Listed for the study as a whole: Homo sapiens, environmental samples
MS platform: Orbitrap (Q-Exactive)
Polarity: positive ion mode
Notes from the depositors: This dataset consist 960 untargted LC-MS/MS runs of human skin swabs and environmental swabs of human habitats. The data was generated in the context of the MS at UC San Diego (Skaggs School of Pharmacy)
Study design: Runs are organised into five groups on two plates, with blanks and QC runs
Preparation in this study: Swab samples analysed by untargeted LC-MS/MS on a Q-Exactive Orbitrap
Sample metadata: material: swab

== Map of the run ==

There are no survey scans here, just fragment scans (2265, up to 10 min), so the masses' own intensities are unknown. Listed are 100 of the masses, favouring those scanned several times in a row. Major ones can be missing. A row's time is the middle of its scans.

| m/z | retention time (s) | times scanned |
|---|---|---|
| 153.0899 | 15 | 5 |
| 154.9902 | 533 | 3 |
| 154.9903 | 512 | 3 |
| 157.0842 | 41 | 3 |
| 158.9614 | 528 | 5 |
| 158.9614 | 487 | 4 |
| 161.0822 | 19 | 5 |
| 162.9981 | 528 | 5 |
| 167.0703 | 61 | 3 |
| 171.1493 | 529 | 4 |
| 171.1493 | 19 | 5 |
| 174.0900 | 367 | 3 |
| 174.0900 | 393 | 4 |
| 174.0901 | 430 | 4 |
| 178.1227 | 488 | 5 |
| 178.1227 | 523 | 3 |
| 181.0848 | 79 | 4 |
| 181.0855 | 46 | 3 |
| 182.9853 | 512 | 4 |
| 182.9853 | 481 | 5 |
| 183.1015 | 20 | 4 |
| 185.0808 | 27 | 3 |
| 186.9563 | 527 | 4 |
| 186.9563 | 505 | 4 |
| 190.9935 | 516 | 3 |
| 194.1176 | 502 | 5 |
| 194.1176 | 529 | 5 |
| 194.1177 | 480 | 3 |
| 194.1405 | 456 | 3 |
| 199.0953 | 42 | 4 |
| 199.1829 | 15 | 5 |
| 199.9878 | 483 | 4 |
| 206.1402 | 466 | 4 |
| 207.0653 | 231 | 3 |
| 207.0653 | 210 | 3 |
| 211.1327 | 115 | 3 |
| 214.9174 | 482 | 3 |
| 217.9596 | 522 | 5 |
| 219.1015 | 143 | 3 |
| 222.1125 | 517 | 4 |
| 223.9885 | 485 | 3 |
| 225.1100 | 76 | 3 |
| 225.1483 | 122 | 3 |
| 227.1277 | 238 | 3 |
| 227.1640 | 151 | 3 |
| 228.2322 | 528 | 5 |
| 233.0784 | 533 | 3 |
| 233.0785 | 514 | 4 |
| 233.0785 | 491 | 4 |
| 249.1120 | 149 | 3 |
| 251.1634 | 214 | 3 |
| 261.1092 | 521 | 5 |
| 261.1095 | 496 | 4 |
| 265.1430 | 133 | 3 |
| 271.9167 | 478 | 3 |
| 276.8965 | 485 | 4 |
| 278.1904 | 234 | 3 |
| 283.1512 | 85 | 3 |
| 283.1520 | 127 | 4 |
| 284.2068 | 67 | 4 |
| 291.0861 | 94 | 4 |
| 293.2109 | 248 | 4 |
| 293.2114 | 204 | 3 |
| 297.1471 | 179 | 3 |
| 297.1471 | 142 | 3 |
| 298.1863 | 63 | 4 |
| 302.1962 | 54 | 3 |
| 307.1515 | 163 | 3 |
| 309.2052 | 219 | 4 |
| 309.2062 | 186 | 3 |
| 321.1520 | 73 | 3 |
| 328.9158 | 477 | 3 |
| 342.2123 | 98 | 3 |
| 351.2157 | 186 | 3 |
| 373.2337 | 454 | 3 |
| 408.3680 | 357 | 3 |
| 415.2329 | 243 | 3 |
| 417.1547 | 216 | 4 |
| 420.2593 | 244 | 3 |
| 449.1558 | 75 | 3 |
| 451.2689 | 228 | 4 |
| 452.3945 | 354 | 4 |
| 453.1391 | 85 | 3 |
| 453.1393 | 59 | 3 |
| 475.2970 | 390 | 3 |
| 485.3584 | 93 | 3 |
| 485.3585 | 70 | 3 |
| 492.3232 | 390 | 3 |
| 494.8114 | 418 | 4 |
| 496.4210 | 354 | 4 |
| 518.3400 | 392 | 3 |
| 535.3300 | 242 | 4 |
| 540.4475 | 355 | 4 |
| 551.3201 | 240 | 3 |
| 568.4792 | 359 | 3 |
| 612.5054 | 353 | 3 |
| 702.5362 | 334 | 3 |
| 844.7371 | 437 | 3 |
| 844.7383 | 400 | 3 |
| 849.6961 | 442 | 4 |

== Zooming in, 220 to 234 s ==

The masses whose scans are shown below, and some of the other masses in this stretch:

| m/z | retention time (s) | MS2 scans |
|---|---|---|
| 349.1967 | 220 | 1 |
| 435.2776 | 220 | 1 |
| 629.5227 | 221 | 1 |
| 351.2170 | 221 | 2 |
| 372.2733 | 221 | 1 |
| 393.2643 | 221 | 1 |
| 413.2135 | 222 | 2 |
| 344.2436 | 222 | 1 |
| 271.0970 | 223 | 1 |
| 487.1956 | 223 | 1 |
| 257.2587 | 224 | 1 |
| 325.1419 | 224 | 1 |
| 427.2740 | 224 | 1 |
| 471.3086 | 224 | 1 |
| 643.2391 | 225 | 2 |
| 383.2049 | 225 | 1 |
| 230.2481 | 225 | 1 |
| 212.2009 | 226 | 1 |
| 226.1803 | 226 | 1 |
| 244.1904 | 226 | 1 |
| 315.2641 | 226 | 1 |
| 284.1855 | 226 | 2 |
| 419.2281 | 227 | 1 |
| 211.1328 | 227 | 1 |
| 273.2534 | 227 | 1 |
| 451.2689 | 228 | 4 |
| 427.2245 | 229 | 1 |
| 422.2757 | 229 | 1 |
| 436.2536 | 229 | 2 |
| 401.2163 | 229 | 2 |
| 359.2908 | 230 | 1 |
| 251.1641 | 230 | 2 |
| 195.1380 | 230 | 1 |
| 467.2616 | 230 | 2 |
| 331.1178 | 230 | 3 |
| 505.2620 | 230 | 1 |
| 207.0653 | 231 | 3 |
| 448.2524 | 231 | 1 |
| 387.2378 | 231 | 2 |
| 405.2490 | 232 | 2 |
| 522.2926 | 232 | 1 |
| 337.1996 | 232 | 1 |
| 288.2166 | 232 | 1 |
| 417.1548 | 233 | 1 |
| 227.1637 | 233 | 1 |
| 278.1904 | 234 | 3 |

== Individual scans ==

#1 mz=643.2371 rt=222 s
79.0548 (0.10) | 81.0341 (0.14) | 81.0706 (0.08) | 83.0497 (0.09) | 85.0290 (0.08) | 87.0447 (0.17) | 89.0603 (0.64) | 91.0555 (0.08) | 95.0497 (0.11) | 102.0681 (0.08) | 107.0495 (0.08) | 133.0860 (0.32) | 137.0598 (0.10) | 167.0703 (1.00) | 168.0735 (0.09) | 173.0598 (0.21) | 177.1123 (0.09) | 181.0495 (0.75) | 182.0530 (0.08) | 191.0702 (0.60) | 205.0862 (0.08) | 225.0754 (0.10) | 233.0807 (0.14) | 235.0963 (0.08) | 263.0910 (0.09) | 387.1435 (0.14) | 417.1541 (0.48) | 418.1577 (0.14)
C33H39O13+; most likely C33H38O13 as [M+H]+. No structure assigned.

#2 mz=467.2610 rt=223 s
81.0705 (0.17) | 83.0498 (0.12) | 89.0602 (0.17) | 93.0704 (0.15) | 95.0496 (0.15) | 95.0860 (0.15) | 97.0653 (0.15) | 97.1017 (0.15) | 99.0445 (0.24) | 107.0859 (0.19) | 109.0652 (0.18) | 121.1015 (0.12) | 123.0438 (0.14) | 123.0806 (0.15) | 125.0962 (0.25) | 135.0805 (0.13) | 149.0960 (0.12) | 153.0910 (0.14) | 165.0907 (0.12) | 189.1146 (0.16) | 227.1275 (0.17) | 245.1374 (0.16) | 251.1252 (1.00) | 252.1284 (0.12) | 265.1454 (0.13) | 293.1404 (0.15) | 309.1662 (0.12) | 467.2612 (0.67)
Tentative composition C23H40NaO8+. The call may need more than this one scan.

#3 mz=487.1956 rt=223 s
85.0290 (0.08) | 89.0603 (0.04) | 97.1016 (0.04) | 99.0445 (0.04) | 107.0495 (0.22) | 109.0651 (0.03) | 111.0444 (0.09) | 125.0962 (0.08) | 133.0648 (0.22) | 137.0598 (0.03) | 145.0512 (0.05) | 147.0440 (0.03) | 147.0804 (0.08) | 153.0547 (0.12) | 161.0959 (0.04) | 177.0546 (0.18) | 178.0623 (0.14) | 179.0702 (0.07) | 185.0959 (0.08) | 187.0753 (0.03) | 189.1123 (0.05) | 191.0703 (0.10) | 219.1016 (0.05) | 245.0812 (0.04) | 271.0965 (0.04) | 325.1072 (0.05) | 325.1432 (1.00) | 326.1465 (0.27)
Precursor loses C6H10O5 to 325.1432. Tentative composition C26H31O9+. A better scan would help confirm this.

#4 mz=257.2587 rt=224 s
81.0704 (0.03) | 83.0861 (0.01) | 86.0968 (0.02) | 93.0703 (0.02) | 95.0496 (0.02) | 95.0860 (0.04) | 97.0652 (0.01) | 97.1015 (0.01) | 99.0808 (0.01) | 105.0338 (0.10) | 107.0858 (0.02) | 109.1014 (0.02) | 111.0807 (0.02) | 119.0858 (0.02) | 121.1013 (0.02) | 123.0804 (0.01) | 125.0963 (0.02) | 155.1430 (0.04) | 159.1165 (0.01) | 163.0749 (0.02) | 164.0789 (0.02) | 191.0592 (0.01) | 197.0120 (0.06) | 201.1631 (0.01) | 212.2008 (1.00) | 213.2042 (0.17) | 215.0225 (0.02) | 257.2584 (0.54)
Precursor loses C2H7N to 212.2008. Likely N-[3-(dimethylamino)propyl]decanamide, CCCCCCCCCC(=O)NCCCN(C)C (C15H32N2O, [M+H]+).
Structure candidates for C15H32N2O [M+H]+, most likely first:
- N-[3-(dimethylamino)propyl]decanamide, CCCCCCCCCC(=O)NCCCN(C)C: 0.77
- not listed: 0.23

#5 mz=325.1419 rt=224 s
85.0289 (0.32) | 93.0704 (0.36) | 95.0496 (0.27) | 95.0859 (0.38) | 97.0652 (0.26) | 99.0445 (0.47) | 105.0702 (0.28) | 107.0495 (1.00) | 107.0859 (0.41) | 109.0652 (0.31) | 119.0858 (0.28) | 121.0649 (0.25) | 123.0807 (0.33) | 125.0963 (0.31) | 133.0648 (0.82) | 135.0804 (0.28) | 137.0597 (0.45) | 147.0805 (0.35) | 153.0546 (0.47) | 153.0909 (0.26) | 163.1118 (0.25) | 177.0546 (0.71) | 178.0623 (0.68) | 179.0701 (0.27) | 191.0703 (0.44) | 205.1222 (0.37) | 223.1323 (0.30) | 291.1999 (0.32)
Small ions: 153.0546 C8H9O3+, 107.0859 C8H11+, 107.0495 C7H7O+, 99.0445 C5H7O2+, 95.0859 C7H11+. Tentative formulas, best first: C20H21O4+ 0.35. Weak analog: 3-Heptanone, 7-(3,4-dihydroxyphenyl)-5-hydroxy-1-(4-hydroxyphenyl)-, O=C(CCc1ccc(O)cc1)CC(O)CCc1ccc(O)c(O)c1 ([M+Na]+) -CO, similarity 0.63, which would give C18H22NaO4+.

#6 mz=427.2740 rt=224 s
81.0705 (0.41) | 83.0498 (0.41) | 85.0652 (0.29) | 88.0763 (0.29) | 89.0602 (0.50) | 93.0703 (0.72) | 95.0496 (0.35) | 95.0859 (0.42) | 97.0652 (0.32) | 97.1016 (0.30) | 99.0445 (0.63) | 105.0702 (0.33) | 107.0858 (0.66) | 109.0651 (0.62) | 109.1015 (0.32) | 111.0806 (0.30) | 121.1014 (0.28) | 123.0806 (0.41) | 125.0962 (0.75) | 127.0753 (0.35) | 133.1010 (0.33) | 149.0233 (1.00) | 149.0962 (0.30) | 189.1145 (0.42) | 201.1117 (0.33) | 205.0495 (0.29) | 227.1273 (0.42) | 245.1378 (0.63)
Small ions: 125.0962 C8H13O+, 109.0651 C7H9O+, 107.0858 C8H11+, 99.0445 C5H7O2+, 93.0703 C7H9+.

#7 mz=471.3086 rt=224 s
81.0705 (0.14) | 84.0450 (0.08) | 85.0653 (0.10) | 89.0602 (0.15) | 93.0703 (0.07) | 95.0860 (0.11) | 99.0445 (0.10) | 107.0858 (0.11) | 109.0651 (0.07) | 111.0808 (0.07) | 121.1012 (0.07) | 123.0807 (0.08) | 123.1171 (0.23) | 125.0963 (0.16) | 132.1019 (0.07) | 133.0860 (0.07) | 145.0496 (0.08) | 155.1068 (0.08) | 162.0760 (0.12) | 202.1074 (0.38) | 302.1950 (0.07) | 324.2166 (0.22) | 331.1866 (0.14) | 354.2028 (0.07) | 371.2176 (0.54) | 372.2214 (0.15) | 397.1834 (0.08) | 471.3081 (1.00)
Tentative composition C24H43N2O7+. A better scan would help confirm this.

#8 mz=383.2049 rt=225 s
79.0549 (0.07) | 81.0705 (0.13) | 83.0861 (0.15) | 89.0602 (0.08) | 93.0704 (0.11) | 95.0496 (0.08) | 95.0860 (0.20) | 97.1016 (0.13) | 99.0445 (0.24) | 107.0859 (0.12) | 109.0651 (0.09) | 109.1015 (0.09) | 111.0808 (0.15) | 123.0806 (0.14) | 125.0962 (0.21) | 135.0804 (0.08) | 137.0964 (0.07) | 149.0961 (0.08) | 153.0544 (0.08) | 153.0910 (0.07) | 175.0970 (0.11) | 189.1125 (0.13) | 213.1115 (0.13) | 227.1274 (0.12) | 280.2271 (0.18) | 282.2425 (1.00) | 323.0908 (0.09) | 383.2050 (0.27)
Tentative composition C20H31O7+. Another ion of the same compound would help confirm this.

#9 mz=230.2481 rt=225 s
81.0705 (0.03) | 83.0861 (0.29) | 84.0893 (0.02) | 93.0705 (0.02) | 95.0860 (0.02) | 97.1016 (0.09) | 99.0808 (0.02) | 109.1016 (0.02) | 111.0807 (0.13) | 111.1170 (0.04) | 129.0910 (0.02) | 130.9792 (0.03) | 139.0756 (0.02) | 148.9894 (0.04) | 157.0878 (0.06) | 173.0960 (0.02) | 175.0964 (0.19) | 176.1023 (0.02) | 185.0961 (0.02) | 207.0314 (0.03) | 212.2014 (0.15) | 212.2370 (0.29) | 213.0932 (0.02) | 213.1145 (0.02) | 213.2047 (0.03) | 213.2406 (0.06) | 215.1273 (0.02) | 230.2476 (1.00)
Precursor loses H2O to 212.2370. C14H32NO+; most likely C14H31NO as [M+H]+. No structure assigned.

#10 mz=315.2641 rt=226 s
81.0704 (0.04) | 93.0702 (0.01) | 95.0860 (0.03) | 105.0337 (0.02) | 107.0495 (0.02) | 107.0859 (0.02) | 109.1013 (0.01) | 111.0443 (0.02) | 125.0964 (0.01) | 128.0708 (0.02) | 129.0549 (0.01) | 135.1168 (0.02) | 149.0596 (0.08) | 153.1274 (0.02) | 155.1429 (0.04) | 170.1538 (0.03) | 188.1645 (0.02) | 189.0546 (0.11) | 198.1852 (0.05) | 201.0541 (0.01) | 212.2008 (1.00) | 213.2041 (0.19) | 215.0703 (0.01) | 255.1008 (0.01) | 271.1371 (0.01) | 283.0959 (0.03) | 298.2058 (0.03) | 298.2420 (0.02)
Tentatively 2-[3-(decanoylamino)propyl-dimethylazaniumyl]acetate, CCCCCCCCCC(=O)NCCC[N+](C)(C)CC(=O)[O-] (C17H34N2O3, [M+H]+).
Structure candidates for C17H34N2O3 [M+H]+, most likely first:
- 2-[3-(decanoylamino)propyl-dimethylazaniumyl]acetate, CCCCCCCCCC(=O)NCCC[N+](C)(C)CC(=O)[O-]: 0.65
- not listed: 0.35

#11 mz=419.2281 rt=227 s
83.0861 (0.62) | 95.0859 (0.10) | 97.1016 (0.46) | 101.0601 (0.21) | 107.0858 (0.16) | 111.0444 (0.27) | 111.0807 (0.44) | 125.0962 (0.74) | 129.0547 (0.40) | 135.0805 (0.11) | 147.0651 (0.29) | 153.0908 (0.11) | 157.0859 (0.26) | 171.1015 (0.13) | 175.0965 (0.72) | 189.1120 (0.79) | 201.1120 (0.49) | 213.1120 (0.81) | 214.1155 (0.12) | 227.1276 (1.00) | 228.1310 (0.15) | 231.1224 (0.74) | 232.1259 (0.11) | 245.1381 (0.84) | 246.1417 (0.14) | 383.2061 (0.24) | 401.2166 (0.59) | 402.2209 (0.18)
Tentative composition C20H35O9+. Another ion of the same compound would help confirm this.

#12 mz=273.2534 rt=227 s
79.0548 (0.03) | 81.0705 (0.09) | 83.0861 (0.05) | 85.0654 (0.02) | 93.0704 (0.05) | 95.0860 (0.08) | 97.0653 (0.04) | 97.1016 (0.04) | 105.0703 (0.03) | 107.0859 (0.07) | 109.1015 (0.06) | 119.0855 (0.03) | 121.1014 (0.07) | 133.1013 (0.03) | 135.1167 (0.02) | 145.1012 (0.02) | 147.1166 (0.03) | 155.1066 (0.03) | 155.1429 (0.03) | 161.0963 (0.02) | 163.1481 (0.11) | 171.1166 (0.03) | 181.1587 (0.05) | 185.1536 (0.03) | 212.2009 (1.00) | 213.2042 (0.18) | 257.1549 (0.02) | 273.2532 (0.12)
Tentative composition C15H33N2O2+. A better scan would help confirm this.

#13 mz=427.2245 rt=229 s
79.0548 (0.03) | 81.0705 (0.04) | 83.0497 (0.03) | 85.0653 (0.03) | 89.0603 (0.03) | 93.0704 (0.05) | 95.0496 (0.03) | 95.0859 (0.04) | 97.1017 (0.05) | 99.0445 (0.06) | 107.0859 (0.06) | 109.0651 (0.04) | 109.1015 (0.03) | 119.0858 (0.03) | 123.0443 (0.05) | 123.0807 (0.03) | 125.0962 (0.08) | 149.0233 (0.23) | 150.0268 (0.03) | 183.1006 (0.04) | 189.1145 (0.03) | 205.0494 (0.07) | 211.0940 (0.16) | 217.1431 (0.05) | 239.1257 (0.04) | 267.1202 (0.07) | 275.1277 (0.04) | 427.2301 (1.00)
Small ions: 125.0962 C8H13O+, 107.0859 C8H11+, 99.0445 C5H7O2+, 97.1017 C7H13+, 93.0704 C7H9+.

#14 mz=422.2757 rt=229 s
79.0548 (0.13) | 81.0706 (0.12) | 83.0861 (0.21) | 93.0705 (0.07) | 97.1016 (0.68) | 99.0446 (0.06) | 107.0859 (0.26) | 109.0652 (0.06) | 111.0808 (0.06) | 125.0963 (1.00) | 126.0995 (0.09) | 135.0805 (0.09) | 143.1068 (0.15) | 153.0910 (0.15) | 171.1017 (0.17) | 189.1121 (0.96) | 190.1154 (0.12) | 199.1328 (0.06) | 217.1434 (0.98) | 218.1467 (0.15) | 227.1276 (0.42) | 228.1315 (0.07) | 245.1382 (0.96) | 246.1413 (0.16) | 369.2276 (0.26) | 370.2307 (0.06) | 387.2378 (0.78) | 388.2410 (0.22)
Tentative composition C20H40NO8+.

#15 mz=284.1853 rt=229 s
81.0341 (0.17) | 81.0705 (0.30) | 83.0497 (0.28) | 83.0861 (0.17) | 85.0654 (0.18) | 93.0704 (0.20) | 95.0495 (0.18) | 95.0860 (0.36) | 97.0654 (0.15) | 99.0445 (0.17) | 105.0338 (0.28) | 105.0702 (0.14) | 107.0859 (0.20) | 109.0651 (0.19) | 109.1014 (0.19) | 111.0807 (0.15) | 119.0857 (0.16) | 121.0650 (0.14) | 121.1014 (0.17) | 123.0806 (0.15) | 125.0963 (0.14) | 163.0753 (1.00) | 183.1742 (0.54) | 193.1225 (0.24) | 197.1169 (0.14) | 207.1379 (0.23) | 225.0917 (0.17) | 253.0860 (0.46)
Precursor loses C3H9NO2 to 193.1225. C15H26NO4+; most likely C15H22O4 as [M+NH4]+. No structure assigned.

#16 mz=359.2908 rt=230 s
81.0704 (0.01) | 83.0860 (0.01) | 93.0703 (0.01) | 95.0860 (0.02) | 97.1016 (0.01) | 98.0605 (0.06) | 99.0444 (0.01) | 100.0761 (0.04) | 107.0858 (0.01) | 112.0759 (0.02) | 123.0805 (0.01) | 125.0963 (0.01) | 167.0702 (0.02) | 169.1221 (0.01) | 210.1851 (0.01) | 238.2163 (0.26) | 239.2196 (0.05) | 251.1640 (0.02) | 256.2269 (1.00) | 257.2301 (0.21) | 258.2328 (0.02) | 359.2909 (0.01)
Small ions: 98.0605 C5H8NO+. Tentative formulas, best first: C19H39N2O4+ 0.22.

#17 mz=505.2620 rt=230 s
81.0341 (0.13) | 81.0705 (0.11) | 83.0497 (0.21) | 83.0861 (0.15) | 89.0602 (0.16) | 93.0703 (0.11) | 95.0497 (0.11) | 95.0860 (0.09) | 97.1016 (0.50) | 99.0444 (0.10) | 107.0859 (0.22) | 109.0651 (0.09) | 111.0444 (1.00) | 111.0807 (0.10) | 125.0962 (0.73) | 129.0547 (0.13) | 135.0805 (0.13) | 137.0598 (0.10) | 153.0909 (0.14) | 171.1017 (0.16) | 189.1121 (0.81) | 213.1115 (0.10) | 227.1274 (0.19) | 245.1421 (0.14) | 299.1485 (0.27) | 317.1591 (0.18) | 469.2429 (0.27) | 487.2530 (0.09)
C24H41O11+; most likely C24H40O11 as [M+H]+. No structure assigned.

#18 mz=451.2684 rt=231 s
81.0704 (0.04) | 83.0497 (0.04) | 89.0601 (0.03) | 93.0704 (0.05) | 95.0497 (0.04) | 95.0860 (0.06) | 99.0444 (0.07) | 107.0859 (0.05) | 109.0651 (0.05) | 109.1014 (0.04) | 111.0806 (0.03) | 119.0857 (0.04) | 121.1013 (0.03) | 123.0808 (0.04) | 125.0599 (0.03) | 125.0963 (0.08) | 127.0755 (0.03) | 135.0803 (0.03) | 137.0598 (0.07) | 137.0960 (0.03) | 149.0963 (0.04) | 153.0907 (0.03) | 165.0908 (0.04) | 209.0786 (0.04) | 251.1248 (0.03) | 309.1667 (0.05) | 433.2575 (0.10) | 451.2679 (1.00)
Level 4: C25H39O7+.

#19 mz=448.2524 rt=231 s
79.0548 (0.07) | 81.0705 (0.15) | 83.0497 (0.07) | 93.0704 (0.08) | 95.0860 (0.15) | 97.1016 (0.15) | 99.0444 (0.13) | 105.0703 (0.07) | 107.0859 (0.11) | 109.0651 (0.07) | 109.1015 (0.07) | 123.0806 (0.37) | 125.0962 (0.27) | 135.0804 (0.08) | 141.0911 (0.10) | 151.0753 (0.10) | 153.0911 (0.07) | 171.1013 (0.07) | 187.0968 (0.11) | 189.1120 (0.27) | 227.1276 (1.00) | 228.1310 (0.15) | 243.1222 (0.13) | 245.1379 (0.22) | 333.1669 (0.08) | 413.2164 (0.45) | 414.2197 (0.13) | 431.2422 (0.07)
Precursor loses H2O + NH3 to 413.2164. Tentative composition C21H38NO9+.

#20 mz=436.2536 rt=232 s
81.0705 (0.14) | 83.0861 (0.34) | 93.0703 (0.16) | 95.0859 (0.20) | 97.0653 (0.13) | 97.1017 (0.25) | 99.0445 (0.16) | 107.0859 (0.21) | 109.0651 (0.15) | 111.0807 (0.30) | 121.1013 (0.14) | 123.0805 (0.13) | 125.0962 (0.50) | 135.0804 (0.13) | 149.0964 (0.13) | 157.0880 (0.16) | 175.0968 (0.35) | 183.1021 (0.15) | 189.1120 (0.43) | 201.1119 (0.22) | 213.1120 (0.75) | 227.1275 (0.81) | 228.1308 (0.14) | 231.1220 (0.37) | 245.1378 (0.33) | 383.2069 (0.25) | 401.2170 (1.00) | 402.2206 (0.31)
Precursor loses H2O + NH3 to 401.2170. Tentative composition C20H38NO9+.

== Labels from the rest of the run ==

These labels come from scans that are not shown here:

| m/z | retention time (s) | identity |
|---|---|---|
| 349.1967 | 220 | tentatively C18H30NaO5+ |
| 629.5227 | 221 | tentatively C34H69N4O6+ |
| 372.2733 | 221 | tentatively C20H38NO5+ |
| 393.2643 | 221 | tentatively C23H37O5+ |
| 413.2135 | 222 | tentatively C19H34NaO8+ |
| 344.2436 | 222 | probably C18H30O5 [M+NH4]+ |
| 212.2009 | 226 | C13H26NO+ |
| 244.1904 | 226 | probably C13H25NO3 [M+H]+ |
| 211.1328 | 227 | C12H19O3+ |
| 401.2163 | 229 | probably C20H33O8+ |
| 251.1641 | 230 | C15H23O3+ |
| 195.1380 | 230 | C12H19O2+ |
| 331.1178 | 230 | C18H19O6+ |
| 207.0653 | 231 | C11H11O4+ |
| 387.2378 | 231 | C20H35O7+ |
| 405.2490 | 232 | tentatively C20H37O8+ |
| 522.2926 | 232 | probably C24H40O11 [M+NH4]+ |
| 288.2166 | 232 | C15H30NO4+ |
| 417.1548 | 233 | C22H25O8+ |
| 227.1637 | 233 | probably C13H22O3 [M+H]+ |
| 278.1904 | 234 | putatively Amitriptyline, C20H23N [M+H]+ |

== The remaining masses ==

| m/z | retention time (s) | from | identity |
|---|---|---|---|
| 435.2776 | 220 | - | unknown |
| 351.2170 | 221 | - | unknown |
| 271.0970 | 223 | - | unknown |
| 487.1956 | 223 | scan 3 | tentatively C26H31O9+ |
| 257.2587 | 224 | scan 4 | likely N-[3-(dimethylamino)propyl]decanamide, C15H32N2O [M+H]+, usually a lab contaminant |
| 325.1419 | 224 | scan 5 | unknown |
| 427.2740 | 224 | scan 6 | unknown |
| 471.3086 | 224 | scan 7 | tentatively C24H43N2O7+ |
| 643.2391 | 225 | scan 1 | probably C33H38O13 [M+H]+ |
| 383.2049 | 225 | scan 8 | tentatively C20H31O7+ |
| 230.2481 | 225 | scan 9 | probably C14H31NO [M+H]+ |
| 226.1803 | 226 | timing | probably [M+H-H2O]+ of the molecule that gives 244.1904 (C13H25NO3) |
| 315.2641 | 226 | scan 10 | tentatively 2-[3-(decanoylamino)propyl-dimethylazaniumyl]acetate, C17H34N2O3 [M+H]+, usually a lab contaminant |
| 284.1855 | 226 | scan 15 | probably C15H22O4 [M+NH4]+ |
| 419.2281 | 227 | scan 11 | tentatively C20H35O9+ |
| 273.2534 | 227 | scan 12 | tentatively C15H33N2O2+ |
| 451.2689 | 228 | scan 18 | C25H39O7+ |
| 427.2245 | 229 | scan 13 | unknown |
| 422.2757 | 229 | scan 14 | tentatively C20H40NO8+ |
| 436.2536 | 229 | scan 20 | tentatively C20H38NO9+ |
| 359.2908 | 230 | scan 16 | unknown |
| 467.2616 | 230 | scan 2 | tentatively C23H40NaO8+ |
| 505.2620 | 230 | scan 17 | probably C24H40O11 [M+H]+ |
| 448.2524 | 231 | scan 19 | tentatively C21H38NO9+ |
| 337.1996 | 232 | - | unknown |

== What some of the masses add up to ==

- At 226 s, 2 masses probably come from one molecule, C13H25NO3: 244.1904 [M+H]+ and 226.1803 [M+H-H2O]+.